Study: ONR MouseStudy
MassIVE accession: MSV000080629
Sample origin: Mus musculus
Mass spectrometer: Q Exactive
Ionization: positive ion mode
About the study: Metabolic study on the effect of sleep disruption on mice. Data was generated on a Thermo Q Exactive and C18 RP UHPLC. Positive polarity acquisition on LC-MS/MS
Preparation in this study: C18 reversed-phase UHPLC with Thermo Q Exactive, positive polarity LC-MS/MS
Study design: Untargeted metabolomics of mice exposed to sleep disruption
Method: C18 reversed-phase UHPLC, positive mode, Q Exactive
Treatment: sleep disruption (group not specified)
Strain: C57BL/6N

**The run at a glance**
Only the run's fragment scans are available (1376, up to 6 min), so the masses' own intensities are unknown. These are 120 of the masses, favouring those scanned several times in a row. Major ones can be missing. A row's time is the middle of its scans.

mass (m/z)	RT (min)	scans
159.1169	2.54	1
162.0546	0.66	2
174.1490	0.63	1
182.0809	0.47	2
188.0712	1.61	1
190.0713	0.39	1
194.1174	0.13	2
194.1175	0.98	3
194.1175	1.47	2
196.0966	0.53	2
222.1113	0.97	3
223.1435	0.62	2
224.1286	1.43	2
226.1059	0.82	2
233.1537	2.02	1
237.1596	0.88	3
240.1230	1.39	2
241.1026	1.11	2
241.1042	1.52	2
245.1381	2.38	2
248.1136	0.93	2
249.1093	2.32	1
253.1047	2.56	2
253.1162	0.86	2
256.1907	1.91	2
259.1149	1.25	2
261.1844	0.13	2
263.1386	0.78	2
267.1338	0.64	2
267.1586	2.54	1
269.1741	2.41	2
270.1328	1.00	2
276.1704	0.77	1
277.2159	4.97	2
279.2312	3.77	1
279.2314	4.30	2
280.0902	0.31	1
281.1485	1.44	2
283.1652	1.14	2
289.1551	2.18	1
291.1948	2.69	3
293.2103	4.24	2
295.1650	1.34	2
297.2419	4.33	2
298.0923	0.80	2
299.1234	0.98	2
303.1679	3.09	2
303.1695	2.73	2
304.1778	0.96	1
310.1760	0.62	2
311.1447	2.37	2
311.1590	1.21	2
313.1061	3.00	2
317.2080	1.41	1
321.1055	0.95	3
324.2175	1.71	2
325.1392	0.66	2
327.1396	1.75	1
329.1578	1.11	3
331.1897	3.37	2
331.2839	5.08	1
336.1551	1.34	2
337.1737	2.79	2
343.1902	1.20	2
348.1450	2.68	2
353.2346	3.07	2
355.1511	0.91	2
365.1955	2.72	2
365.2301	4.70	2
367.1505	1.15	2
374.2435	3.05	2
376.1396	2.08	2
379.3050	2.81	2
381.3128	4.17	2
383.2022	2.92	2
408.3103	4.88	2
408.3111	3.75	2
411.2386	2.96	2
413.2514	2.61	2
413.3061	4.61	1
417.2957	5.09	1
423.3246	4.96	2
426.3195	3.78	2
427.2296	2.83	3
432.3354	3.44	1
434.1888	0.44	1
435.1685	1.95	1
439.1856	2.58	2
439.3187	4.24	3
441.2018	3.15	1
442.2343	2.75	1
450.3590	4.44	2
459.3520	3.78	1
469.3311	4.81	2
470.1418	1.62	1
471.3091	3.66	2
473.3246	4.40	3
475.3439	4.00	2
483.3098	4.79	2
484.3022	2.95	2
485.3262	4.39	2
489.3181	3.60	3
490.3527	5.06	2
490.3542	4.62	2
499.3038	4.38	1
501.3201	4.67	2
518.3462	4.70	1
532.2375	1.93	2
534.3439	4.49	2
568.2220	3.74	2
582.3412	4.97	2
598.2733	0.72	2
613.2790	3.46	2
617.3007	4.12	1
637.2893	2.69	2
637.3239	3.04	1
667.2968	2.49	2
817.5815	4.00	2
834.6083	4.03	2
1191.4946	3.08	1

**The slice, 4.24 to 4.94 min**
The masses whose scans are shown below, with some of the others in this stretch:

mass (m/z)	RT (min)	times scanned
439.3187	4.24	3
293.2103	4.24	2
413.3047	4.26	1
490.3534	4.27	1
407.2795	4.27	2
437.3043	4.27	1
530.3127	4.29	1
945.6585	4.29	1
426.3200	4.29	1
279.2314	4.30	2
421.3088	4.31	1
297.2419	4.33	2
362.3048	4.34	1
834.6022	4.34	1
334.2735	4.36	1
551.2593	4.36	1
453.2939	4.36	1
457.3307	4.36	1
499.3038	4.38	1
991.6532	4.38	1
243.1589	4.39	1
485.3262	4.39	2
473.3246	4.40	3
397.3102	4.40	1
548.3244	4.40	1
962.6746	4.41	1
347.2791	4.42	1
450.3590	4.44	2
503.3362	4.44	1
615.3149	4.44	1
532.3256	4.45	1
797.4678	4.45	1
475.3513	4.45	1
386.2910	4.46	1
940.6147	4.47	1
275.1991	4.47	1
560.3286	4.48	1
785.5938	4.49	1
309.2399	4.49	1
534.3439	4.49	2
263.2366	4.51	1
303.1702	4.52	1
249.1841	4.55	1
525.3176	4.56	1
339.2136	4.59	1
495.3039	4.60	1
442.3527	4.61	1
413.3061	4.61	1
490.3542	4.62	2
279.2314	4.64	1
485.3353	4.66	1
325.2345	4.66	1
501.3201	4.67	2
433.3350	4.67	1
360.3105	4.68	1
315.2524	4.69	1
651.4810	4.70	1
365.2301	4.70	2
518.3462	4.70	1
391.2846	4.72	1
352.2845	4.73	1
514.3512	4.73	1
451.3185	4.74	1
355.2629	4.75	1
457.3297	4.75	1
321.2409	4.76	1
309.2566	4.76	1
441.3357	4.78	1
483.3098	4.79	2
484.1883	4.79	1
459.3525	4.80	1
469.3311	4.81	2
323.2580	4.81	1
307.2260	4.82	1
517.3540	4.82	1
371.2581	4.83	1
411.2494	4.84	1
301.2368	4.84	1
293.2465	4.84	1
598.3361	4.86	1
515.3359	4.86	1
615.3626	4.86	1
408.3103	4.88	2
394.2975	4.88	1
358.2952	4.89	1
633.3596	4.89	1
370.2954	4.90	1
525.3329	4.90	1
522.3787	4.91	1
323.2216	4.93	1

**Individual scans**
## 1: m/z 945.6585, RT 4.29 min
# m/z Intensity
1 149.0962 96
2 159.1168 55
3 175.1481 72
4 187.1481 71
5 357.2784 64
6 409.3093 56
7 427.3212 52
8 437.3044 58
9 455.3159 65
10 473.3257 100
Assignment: Low-mass fragments fit 159.1168 C12H15+. No confident formula. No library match.

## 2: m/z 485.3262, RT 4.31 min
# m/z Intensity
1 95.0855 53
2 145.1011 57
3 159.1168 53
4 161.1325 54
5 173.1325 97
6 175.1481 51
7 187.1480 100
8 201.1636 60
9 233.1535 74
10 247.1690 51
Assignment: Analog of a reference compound (C=C(C)C1CCC2(C(=O)O)CCC3(C)C(CCC4C5(C)CCC(=O)C(C)(C)C5C(O)CC43C)C12); mass difference +13.9793, +O -H2. Ion C30H45O5+, neutral C30H44O5. Suggests CH2 oxidized to a carbonyl. The scaffold is a hypothesis.
Assigned peaks: 95.0855: C7H11+ | 145.1011: C11H13+ | 159.1168: C12H15+ | 161.1325: C12H17+ | 173.1325: C13H17+ | 175.1481: C13H19+ | 187.1480: C14H19+ | 201.1636: C15H21+ | 233.1535: C15H21O2+

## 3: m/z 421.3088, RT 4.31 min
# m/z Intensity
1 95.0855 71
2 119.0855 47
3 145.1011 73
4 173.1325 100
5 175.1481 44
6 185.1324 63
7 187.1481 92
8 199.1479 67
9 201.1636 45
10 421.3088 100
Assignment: Composition C29H41O2+; not identified further.
Assigned peaks: 95.0855: C7H11+ | 119.0855: C9H11+ | 145.1011: C11H13+ | 173.1325: C13H17+ | 175.1481: C13H19+ | 185.1324: C14H17+ | 187.1481: C14H19+ | 199.1479: C15H19+ | 201.1636: C15H21+ | 421.3088: C29H41O2+ (precursor)

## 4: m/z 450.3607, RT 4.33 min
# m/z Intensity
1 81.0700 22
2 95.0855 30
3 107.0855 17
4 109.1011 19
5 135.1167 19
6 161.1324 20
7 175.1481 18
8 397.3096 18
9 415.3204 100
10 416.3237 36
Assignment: Ion C27H48NO4+, likely [M+NH4]+ of C27H44O4; structure open. Likely class: Steroids and steroid derivatives.
Assigned peaks: 81.0700: C6H9+ | 95.0855: C7H11+ | 107.0855: C8H11+ | 109.1011: C8H13+ | 135.1167: C10H15+ | 161.1324: C12H17+ | 175.1481: C13H19+ | 397.3096: C27H41O2+ loss of 2 H2O + NH3 | 415.3204: C27H43O3+ loss of H2O + NH3

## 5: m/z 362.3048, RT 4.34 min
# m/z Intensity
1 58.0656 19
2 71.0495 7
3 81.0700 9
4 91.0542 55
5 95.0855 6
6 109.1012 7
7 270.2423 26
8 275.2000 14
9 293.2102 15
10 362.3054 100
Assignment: Likely C[N+](C)(CCCCCCCCCCCCCC(=O)O)Cc1ccccc1 or a close isomer (C23H40NO2, [M]+). Likely class: Benzene and substituted derivatives.
Assigned peaks: 58.0656: C3H8N+ | 71.0495: C4H7O+ | 81.0700: C6H9+ | 91.0542: C7H7+ | 95.0855: C7H11+ | 109.1012: C8H13+ | 270.2423: C16H32NO2+ loss of C7H8 | 275.2000: C18H27O2+ loss of C5H13N | 362.3054: C23H40NO2+ (precursor)

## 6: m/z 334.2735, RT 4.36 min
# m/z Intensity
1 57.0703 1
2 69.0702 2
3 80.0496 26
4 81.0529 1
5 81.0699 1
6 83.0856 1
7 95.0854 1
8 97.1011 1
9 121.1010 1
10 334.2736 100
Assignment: Likely 16-pyridin-1-ium-1-ylhexadecanoic acid, O=C(O)CCCCCCCCCCCCCCC[n+]1ccccc1 or a close isomer (C21H36NO2, [M]+).
Assigned peaks: 57.0703: C4H9+ | 69.0702: C5H9+ | 80.0496: C5H6N+ | 81.0699: C6H9+ | 83.0856: C6H11+ | 95.0854: C7H11+ | 334.2736: C21H36NO2+ (precursor)

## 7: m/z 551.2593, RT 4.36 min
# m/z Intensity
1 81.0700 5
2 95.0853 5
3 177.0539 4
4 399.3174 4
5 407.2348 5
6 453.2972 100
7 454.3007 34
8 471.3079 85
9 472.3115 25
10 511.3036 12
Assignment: Ion C27H44NaO8S+, likely [M+Na]+ of C27H44O8S; structure open. Likely class: Steroids and steroid derivatives.
Assigned peaks: 81.0700: C6H9+ | 95.0853: C7H11+ | 177.0539: C10H9O3+ | 453.2972: C27H42NaO4+ loss of H2O4S | 471.3079: C27H44NaO5+ loss of SO3

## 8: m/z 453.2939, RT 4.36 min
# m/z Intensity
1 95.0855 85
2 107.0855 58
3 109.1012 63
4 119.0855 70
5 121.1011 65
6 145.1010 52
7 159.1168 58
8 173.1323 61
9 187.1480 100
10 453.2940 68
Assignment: Ion formula probably C27H42NaO4+. Another ion of the same compound would help confirm this.
Assigned peaks: 95.0855: C7H11+ | 107.0855: C8H11+ | 109.1012: C8H13+ | 119.0855: C9H11+ | 145.1010: C11H13+ | 159.1168: C12H15+ | 173.1323: C13H17+ | 187.1480: C14H19+ | 453.2940: C27H42NaO4+ (precursor)

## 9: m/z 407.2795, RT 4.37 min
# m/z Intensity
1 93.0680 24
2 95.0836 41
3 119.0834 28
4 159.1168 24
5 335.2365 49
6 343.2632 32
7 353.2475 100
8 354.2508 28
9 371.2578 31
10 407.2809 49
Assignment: Ion C24H39O5+, likely [M+H]+ of C24H38O5; structure open. Likely class: Steroids and steroid derivatives. A better scan would help confirm this.
Possible structures for C24H38O5 [M+H]+ (probability): 3-Dehydrocholic acid, CC(CCC(=O)O)C1CCC2C3C(O)CC4CC(=O)CCC4(C)C3CC(O)C12C 0.16 | 6alpha,7alpha-Dihydroxy-3-oxo-5beta-cholan-24-oic Acid, CC(CCC(=O)O)C1CCC2C3C(O)C(O)C4CC(=O)CCC4(C)C3CCC12C 0.07 | CC(CCC(=O)O)C1CCC2C3C(O)CC4CC(O)CCC4(C)C3C(=O)CC12C 0.04 | CC(CCC(=O)O)C1CC(=O)C2C3CCC4CC(O)CCC4(C)C3CC(O)C12C 0.03 | something else 0.70
Assigned peaks: 159.1168: C12H15+ | 335.2365: C24H31O+ | 343.2632: C23H35O2+ loss of CH2O2 + H2O | 353.2475: C24H33O2+ loss of 3 H2O | 371.2578: C24H35O3+ loss of 2 H2O | 407.2809: C24H39O5+ (precursor)

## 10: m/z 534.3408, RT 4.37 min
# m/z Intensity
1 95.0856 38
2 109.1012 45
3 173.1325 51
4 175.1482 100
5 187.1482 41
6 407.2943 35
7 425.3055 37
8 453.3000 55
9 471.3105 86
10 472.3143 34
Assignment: Ion formula probably C30H48NO7+.
Assigned peaks: 95.0856: C7H11+ | 109.1012: C8H13+ | 173.1325: C13H17+ | 175.1482: C13H19+ | 187.1482: C14H19+ | 407.2943: C28H39O2+ | 425.3055: C28H41O3+ | 453.3000: C29H41O4+ | 471.3105: C29H43O5+ loss of CH5NO2

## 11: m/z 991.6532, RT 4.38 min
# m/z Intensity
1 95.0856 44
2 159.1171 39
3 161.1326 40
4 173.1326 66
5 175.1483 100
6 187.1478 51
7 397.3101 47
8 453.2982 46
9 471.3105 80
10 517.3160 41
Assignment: Low-mass fragments fit 173.1326 C13H17+, 161.1326 C12H17+, 159.1171 C12H15+, 95.0856 C7H11+. No confident formula. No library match.

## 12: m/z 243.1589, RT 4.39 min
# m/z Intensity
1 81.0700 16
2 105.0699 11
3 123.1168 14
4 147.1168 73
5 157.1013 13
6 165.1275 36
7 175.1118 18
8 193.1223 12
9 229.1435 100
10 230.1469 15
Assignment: A weak lead: FA 12:2;O2 methyl ester, C13H22O4, [M+H]+.
Assigned peaks: 81.0700: C6H9+ | 105.0699: C8H9+ | 123.1168: C9H15+ | 147.1168: C11H15+ | 157.1013: C12H13+ | 165.1275: C11H17O+ loss of C2H6O3 | 175.1118: C12H15O+ | 193.1223: C12H17O2+ | 229.1435: C12H21O4+ loss of CH2

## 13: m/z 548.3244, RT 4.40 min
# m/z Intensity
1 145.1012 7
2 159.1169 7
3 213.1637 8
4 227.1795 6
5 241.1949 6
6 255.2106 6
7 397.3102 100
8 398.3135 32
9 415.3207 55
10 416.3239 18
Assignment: Ion C27H50NO8S+, likely [M+NH4]+ of C27H46O8S; structure open.

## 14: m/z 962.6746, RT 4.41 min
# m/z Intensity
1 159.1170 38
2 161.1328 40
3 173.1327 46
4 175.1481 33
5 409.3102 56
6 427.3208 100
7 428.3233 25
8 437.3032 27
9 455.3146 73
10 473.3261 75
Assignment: Low-mass fragments fit 173.1327 C13H17+, 161.1328 C12H17+, 159.1170 C12H15+. No confident formula. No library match.

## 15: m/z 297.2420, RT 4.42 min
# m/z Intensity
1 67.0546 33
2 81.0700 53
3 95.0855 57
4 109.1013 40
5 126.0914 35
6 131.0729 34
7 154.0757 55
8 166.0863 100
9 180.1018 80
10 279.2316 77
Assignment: Composition C18H33O3+; not identified further.
Assigned peaks: 67.0546: C5H7+ | 81.0700: C6H9+ | 95.0855: C7H11+ | 109.1013: C8H13+ | 279.2316: C18H31O2+ loss of H2O

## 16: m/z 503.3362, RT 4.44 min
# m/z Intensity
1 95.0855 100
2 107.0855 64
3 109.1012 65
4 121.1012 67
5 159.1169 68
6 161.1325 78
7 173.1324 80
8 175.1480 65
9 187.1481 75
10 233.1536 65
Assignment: Formula C30H46O6, ion [M+H]+. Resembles ilexgeninA (CC1CCC2(C(=O)O)CCC3(C)C(=CCC4C5(C)CCC(O)C(C)(C(=O)O)C5CCC43C)C2C1(C)O) but not peak for peak; possibly an isomer. (Lipids and lipid-like molecules / Prenol lipids).
Assigned peaks: 95.0855: C7H11+ | 107.0855: C8H11+ | 109.1012: C8H13+ | 159.1169: C12H15+ | 161.1325: C12H17+ | 173.1324: C13H17+ | 175.1480: C13H19+ | 187.1481: C14H19+

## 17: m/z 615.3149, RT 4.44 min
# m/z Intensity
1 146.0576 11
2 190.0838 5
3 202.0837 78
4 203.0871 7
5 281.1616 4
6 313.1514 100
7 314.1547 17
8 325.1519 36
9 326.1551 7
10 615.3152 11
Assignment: Likely Urobilinogen, CCC1=C(C)C(Cc2[nH]c(Cc3[nH]c(CC4NC(=O)C(C)=C4CC)c(C)c3CCC(=O)O)c(CCC(=O)O)c2C)NC1=O (C33H44N4O6, [M+Na]+). Likely class: Tetrapyrroles and derivatives.
Possible structures for C33H44N4O6 [M+Na]+ (probability): Urobilinogen, CCC1=C(C)C(Cc2[nH]c(Cc3[nH]c(CC4NC(=O)C(C)=C4CC)c(C)c3CCC(=O)O)c(CCC(=O)O)c2C)NC1=O 0.73 | CCC1=C(C)C(Cc2[nH]c(Cc3[nH]c(CC4NC(=O)C(CC)=C4C)c(C)c3CCC(=O)O)c(CCC(=O)O)c2C)NC1=O 0.08 | something else 0.19
Assigned peaks: 146.0576: C7H9NNaO+ | 190.0838: C9H13NNaO2+ | 202.0837: C10H13NNaO2+ | 615.3152: C33H44N4NaO6+ (precursor)

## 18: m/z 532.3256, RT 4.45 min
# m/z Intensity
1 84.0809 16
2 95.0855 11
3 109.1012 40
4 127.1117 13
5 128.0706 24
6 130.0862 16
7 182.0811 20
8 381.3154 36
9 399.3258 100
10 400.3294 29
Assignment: Composition C27H50NO7S+; not identified further.

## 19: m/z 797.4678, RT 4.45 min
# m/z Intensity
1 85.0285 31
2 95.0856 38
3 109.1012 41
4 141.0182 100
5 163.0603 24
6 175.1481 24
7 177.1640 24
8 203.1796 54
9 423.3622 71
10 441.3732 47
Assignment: Tentatively Soyasaponin III, CC1(C)CC(O)C2(C)CCC3(C)C(=CCC4C5(C)CCC(OC6OC(C(=O)O)C(O)C(O)C6OC6OC(CO)C(O)C(O)C6O)C(C)(CO)C5CCC43C)C2C1 or a related isomer (C42H68O14, [M+H]+).
Possible structures for C42H68O14 [M+H]+ (probability): Soyasaponin III, CC1(C)CC(O)C2(C)CCC3(C)C(=CCC4C5(C)CCC(OC6OC(C(=O)O)C(O)C(O)C6OC6OC(CO)C(O)C(O)C6O)C(C)(CO)C5CCC43C)C2C1 0.29 | something else 0.71
Assigned peaks: 85.0285: C4H5O2+ | 95.0856: C7H11+ | 109.1012: C8H13+ | 141.0182: C6H5O4+ | 163.0603: C6H11O5+ | 175.1481: C13H19+ | 177.1640: C13H21+ | 203.1796: C15H23+ | 423.3622: C30H47O+ | 441.3732: C30H49O2+

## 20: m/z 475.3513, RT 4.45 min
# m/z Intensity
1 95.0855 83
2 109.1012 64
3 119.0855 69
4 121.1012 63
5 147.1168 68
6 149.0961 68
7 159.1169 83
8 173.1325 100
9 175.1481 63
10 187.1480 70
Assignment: Low-mass fragments fit 173.1325 C13H17+, 159.1169 C12H15+, 147.1168 C11H15+, 119.0855 C9H11+, 109.1012 C8H13+, 95.0855 C7H11+. Formula candidates: C28H47N2O4+ 0.28. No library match.

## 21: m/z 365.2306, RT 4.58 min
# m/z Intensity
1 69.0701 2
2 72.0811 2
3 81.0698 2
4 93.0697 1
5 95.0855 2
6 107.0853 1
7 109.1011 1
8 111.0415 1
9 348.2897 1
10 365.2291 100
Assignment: Ion formula probably C19H34NaO5+.
Assigned peaks: 69.0701: C5H9+ | 81.0698: C6H9+ | 93.0697: C7H9+ | 95.0855: C7H11+ | 107.0853: C8H11+ | 109.1011: C8H13+ | 111.0415: C4H8NaO2+ | 365.2291: C19H34NaO5+ (precursor)

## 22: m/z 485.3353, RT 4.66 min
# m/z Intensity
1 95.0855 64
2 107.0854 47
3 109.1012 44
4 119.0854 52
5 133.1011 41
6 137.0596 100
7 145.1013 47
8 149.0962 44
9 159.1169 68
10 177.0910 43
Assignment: Low-mass fragments fit 159.1169 C12H15+, 145.1013 C11H13+, 119.0854 C9H11+, 109.1012 C8H13+, 107.0854 C8H11+, 95.0855 C7H11+. Formula candidates: C29H45N2O4+ 0.12. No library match.

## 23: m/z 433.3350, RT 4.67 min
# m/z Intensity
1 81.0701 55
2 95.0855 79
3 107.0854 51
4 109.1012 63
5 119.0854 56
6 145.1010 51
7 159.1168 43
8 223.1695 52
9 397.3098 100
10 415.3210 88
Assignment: Low-mass fragments fit 159.1168 C12H15+, 145.1010 C11H13+, 119.0854 C9H11+, 109.1012 C8H13+, 107.0854 C8H11+, 95.0855 C7H11+, 81.0701 C6H9+. No confident formula. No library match.

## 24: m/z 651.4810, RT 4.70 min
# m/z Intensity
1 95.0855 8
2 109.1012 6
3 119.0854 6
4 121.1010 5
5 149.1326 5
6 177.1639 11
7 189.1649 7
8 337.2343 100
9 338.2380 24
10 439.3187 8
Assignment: Ion formula probably C36H68NaO8+. Another ion of the same compound would help confirm this.
Assigned peaks: 95.0855: C7H11+ | 109.1012: C8H13+ | 119.0854: C9H11+ | 149.1326: C11H17+ | 177.1639: C13H21+ | 189.1649: C14H21+ | 337.2343: C18H34NaO4+

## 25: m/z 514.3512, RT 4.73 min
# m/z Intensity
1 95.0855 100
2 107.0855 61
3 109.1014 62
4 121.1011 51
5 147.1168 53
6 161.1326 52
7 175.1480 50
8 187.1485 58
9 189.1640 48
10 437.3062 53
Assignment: Composition C31H48NO5+; not identified further. Another ion of the same compound would help confirm this.
Assigned peaks: 95.0855: C7H11+ | 107.0855: C8H11+ | 109.1014: C8H13+ | 147.1168: C11H15+ | 161.1326: C12H17+ | 175.1480: C13H19+ | 187.1485: C14H19+ | 189.1640: C14H21+ | 437.3062: C29H41O3+ loss of C2H7NO2

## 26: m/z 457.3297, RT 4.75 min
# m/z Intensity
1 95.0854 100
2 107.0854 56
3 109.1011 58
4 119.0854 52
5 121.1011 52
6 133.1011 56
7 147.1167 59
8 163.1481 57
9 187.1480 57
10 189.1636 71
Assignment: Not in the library, but it fragments like Platanic acid (CC(=O)C1CCC2(C(=O)O)CCC3(C)C(CCC4C5(C)CCC(O)C(C)(C)C5CCC43C)C12) offset by -2.0157 = -H2. That gives C29H44O4 ([M+H]+). Likely change: two fewer hydrogens (one more ring or double bond). The link is tentative.
Assigned peaks: 95.0854: C7H11+ | 107.0854: C8H11+ | 109.1011: C8H13+ | 119.0854: C9H11+ | 147.1167: C11H15+ | 163.1481: C12H19+ | 187.1480: C14H19+ | 189.1636: C14H21+

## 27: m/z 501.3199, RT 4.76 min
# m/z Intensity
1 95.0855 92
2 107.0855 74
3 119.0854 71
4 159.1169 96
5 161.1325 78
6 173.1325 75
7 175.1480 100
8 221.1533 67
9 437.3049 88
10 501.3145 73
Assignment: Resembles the [M+H-H2O]+ spectrum of Arjungenin (CC1(C)CCC2(C(=O)O)CCC3(C)C(=CCC4C5(C)CC(O)C(O)C(C)(CO)C5CCC43C)C2C1O, m/z 487.3418); the precursor differs by +O -H2. That gives C30H45O6+. Treat the relationship as a lead only.
Assigned peaks: 95.0855: C7H11+ | 119.0854: C9H11+ | 159.1169: C12H15+ | 161.1325: C12H17+ | 173.1325: C13H17+ | 175.1480: C13H19+ | 221.1533: C14H21O2+

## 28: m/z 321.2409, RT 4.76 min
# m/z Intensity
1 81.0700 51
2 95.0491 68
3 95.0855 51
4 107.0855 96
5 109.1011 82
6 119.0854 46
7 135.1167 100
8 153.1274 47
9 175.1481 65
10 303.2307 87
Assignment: Level 3: related to the [M+H-H2O]+ ion of a known compound, CC(C=O)=CCCC(C)C1CCC(C)C12CC=C(C)C(O)C2, with +H2O2 (+34.0055 Da). Ion formula C20H33O3+. Treat the relationship as a lead only.
Assigned peaks: 81.0700: C6H9+ | 95.0855: C7H11+ | 107.0855: C8H11+ | 109.1011: C8H13+ | 119.0854: C9H11+ | 135.1167: C10H15+ | 175.1481: C13H19+ | 303.2307: C20H31O2+ loss of H2O

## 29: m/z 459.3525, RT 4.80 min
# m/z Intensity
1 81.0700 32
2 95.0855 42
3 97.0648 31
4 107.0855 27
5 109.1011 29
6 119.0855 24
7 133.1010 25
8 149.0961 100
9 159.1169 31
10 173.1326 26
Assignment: Low-mass fragments fit 173.1326 C13H17+, 159.1169 C12H15+, 119.0855 C9H11+, 109.1011 C8H13+, 107.0855 C8H11+, 95.0855 C7H11+, 81.0700 C6H9+. Formula candidates: C23H47N4O5+ 0.18. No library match.

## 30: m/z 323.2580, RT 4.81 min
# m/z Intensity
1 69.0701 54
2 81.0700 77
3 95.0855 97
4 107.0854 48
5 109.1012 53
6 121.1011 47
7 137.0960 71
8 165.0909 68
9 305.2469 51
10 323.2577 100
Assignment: Composition C20H35O3+; not identified further.
Assigned peaks: 69.0701: C5H9+ | 81.0700: C6H9+ | 95.0855: C7H11+ | 107.0854: C8H11+ | 109.1012: C8H13+ | 137.0960: C9H13O+ | 165.0909: C10H13O2+ | 305.2469: C20H33O2+ loss of H2O | 323.2577: C20H35O3+ (precursor)

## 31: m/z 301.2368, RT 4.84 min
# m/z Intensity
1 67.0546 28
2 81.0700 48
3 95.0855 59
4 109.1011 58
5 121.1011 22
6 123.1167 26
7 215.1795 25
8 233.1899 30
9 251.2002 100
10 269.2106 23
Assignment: Ion C17H33O4+, likely [M+H]+ of C17H32O4; structure open. Likely class: Fatty Acyls.
Possible structures for C17H32O4 [M+H]+ (probability): methyl 16-hydroxy-9-oxohexadecanoate, COC(=O)CCCCCCCC(=O)CCCCCCCO 0.49 | methyl 16-hydroxy-8-oxohexadecanoate, COC(=O)CCCCCCC(=O)CCCCCCCCO 0.05 | something else 0.46
Assigned peaks: 67.0546: C5H7+ | 81.0700: C6H9+ | 95.0855: C7H11+ | 109.1011: C8H13+ | 123.1167: C9H15+ | 215.1795: C16H23+ | 233.1899: C16H25O+ | 251.2002: C16H27O2+ | 269.2106: C16H29O3+ loss of CH4O

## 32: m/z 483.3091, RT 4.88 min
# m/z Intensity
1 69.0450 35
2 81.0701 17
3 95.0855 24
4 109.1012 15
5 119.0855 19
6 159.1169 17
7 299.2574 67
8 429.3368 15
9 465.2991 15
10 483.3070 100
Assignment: Ion formula probably C30H43O5+. Another ion of the same compound would help confirm this.
Assigned peaks: 81.0701: C6H9+ | 95.0855: C7H11+ | 109.1012: C8H13+ | 119.0855: C9H11+ | 159.1169: C12H15+ | 299.2574: C18H35O3+ | 465.2991: C30H41O4+ loss of H2O | 483.3070: C30H43O5+ (precursor)

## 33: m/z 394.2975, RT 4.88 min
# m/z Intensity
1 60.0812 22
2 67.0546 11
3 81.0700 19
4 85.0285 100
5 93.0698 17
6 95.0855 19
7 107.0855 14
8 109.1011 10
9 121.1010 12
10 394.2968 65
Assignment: Composition C23H40NO4+; not identified further. Likely class: Fatty Acyls.
Assigned peaks: 60.0812: C3H10N+ | 67.0546: C5H7+ | 81.0700: C6H9+ | 85.0285: C4H5O2+ | 93.0698: C7H9+ | 95.0855: C7H11+ | 107.0855: C8H11+ | 109.1011: C8H13+ | 394.2968: C23H40NO4+ (precursor)

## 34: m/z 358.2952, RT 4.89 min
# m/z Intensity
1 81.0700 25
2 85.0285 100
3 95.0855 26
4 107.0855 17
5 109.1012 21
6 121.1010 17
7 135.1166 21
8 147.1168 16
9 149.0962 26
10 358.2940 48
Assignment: Level 3: CAR 13:0 | C20H39NO4 | [M+H]+.
Assigned peaks: 81.0700: C6H9+ | 85.0285: C4H5O2+ | 95.0855: C7H11+ | 107.0855: C8H11+ | 109.1012: C8H13+ | 135.1166: C10H15+ | 147.1168: C11H15+ | 149.0962: C10H13O+ | 358.2940: C20H40NO4+ (precursor)

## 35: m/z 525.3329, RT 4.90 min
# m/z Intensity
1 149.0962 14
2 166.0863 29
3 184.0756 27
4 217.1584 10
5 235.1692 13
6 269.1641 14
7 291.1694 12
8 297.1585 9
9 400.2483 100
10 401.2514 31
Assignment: No confident formula. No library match.

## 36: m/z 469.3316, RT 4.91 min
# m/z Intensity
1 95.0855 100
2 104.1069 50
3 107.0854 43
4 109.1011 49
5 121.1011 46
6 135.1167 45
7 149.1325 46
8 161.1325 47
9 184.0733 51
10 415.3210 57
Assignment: Low-mass fragments fit 161.1325 C12H17+, 149.1325 C11H17+, 135.1167 C10H15+, 109.1011 C8H13+, 107.0854 C8H11+, 104.1069 C5H14NO+, 95.0855 C7H11+. No confident formula. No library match.

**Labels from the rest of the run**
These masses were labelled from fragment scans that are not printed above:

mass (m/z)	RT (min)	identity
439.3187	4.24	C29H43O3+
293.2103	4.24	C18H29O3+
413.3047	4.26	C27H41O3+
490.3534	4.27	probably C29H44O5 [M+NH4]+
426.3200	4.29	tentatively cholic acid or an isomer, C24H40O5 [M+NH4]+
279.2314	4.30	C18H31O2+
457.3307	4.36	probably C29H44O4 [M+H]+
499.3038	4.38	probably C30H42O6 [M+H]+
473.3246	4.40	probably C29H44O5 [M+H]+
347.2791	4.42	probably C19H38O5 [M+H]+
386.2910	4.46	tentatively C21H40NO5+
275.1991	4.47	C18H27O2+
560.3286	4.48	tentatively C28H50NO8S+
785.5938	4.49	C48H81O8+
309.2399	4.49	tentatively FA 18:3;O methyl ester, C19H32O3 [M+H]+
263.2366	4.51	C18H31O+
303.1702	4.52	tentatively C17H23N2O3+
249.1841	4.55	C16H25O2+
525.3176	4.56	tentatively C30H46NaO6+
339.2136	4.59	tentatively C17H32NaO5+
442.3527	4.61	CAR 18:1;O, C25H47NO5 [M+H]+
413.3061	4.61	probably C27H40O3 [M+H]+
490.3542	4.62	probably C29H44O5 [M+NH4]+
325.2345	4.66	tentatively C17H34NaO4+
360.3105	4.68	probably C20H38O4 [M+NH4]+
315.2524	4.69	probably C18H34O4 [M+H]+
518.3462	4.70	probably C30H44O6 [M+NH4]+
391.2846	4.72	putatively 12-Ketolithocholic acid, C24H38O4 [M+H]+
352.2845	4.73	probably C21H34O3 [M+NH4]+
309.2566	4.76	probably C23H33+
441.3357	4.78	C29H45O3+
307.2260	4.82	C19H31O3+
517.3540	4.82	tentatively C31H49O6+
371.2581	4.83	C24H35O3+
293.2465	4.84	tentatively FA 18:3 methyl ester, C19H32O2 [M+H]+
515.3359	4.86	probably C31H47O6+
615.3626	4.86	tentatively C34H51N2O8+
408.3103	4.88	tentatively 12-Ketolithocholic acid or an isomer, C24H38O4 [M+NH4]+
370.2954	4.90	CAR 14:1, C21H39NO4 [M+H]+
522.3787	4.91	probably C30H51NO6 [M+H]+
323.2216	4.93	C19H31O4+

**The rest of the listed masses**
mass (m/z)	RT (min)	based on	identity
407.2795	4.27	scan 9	probably C24H38O5 [M+H]+
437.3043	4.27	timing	probably [M+H-2H2O]+ of the molecule that gives 490.3534 (C29H44O5)
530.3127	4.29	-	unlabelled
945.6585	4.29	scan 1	unlabelled
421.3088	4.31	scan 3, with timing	probably [M+H-2H2O]+ of the molecule that gives 457.3307 (C29H44O4)
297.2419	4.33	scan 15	C18H33O3+
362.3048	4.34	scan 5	likely C[N+](C)(CCCCCCCCCCCCCC(=O)O)Cc1ccccc1 or an isomer, C23H40NO2 [M]+
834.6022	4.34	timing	probably [2M+NH4]+ of the molecule that gives 426.3200 (tentatively cholic acid or an isomer)
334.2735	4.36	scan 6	likely 16-pyridin-1-ium-1-ylhexadecanoic acid or an isomer, C21H36NO2 [M]+
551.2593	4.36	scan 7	probably C27H44O8S [M+Na]+
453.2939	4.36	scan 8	tentatively C27H42NaO4+
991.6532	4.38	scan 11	unlabelled
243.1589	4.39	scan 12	tentatively FA 12:2;O2 methyl ester, C13H22O4 [M+H]+
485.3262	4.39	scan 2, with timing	probably [M+H-H2O]+ of the molecule that gives 503.3362 (tentatively ilexgeninA or an isomer)
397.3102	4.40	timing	probably [M+H-2H2O]+ of the molecule that gives 450.3590 (C27H44O4)
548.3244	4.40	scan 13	probably C27H46O8S [M+NH4]+
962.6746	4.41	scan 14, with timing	probably [2M+NH4]+ of the molecule that gives 473.3246 (C29H44O5)
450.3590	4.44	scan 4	probably C27H44O4 [M+NH4]+
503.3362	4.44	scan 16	tentatively ilexgeninA or an isomer, C30H46O6 [M+H]+
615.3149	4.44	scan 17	likely Urobilinogen, C33H44N4O6 [M+Na]+
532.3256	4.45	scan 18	probably C27H50NO7S+
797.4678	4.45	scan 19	tentatively Soyasaponin III or an isomer, C42H68O14 [M+H]+
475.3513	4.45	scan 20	unlabelled
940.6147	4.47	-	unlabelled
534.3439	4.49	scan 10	tentatively C30H48NO7+
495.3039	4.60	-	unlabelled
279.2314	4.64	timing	probably [M+H-2H2O]+ of the molecule that gives 315.2524 (C18H34O4)
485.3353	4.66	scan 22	unlabelled
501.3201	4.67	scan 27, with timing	probably [M+H]+ of the molecule that gives 518.3462 (C30H44O6)
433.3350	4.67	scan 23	unlabelled
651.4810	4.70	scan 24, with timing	probably [2M+Na]+ of the molecule that gives 315.2524 (C18H34O4)
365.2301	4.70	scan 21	tentatively C19H34NaO5+
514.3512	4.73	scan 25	probably C31H48NO5+
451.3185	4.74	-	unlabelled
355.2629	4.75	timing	probably [M+H-2H2O]+ of the molecule that gives 391.2846 (putatively 12-Ketolithocholic acid)
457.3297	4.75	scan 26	probably C29H44O4 [M+H]+
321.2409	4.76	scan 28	C20H33O3+
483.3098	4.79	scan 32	tentatively C30H43O5+
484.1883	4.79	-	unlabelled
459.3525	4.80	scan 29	unlabelled
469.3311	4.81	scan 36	unlabelled
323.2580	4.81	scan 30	C20H35O3+
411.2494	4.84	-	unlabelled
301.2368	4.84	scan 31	probably C17H32O4 [M+H]+
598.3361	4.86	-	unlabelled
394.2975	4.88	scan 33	C23H40NO4+
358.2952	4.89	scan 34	CAR 13:0, C20H39NO4 [M+H]+
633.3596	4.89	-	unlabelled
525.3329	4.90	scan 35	unlabelled

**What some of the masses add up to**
- At 4.27 min, 2 masses probably come from one molecule, C29H44O5: 490.3534 [M+NH4]+ and 437.3043 [M+H-2H2O]+.
- At 4.29 min, 2 masses probably come from one molecule, tentatively cholic acid or an isomer (C24H40O5): 426.3200 [M+NH4]+ and 834.6022 [2M+NH4]+.
- At 4.36 min, 2 masses probably come from one molecule, C29H44O4: 457.3307 [M+H]+ and 421.3088 [M+H-2H2O]+.
- At 4.40 min, 2 masses probably come from one molecule, C29H44O5: 473.3246 [M+H]+ and 962.6746 [2M+NH4]+.
- At 4.44 min, 2 masses probably come from one molecule, C27H44O4: 450.3590 [M+NH4]+ and 397.3102 [M+H-2H2O]+.
- At 4.44 min, 2 masses probably come from one molecule, tentatively ilexgeninA or an isomer (C30H46O6): 503.3362 [M+H]+ and 485.3262 [M+H-H2O]+.
- At 4.69 min, 3 masses probably come from one molecule, C18H34O4: 315.2524 [M+H]+, 279.2314 [M+H-2H2O]+ and 651.4810 [2M+Na]+.
- At 4.70 min, 2 masses probably come from one molecule, C30H44O6: 518.3462 [M+NH4]+ and 501.3201 [M+H]+.
- At 4.72 min, 2 masses probably come from one molecule, putatively 12-Ketolithocholic acid (C24H38O4): 391.2846 [M+H]+ and 355.2629 [M+H-2H2O]+.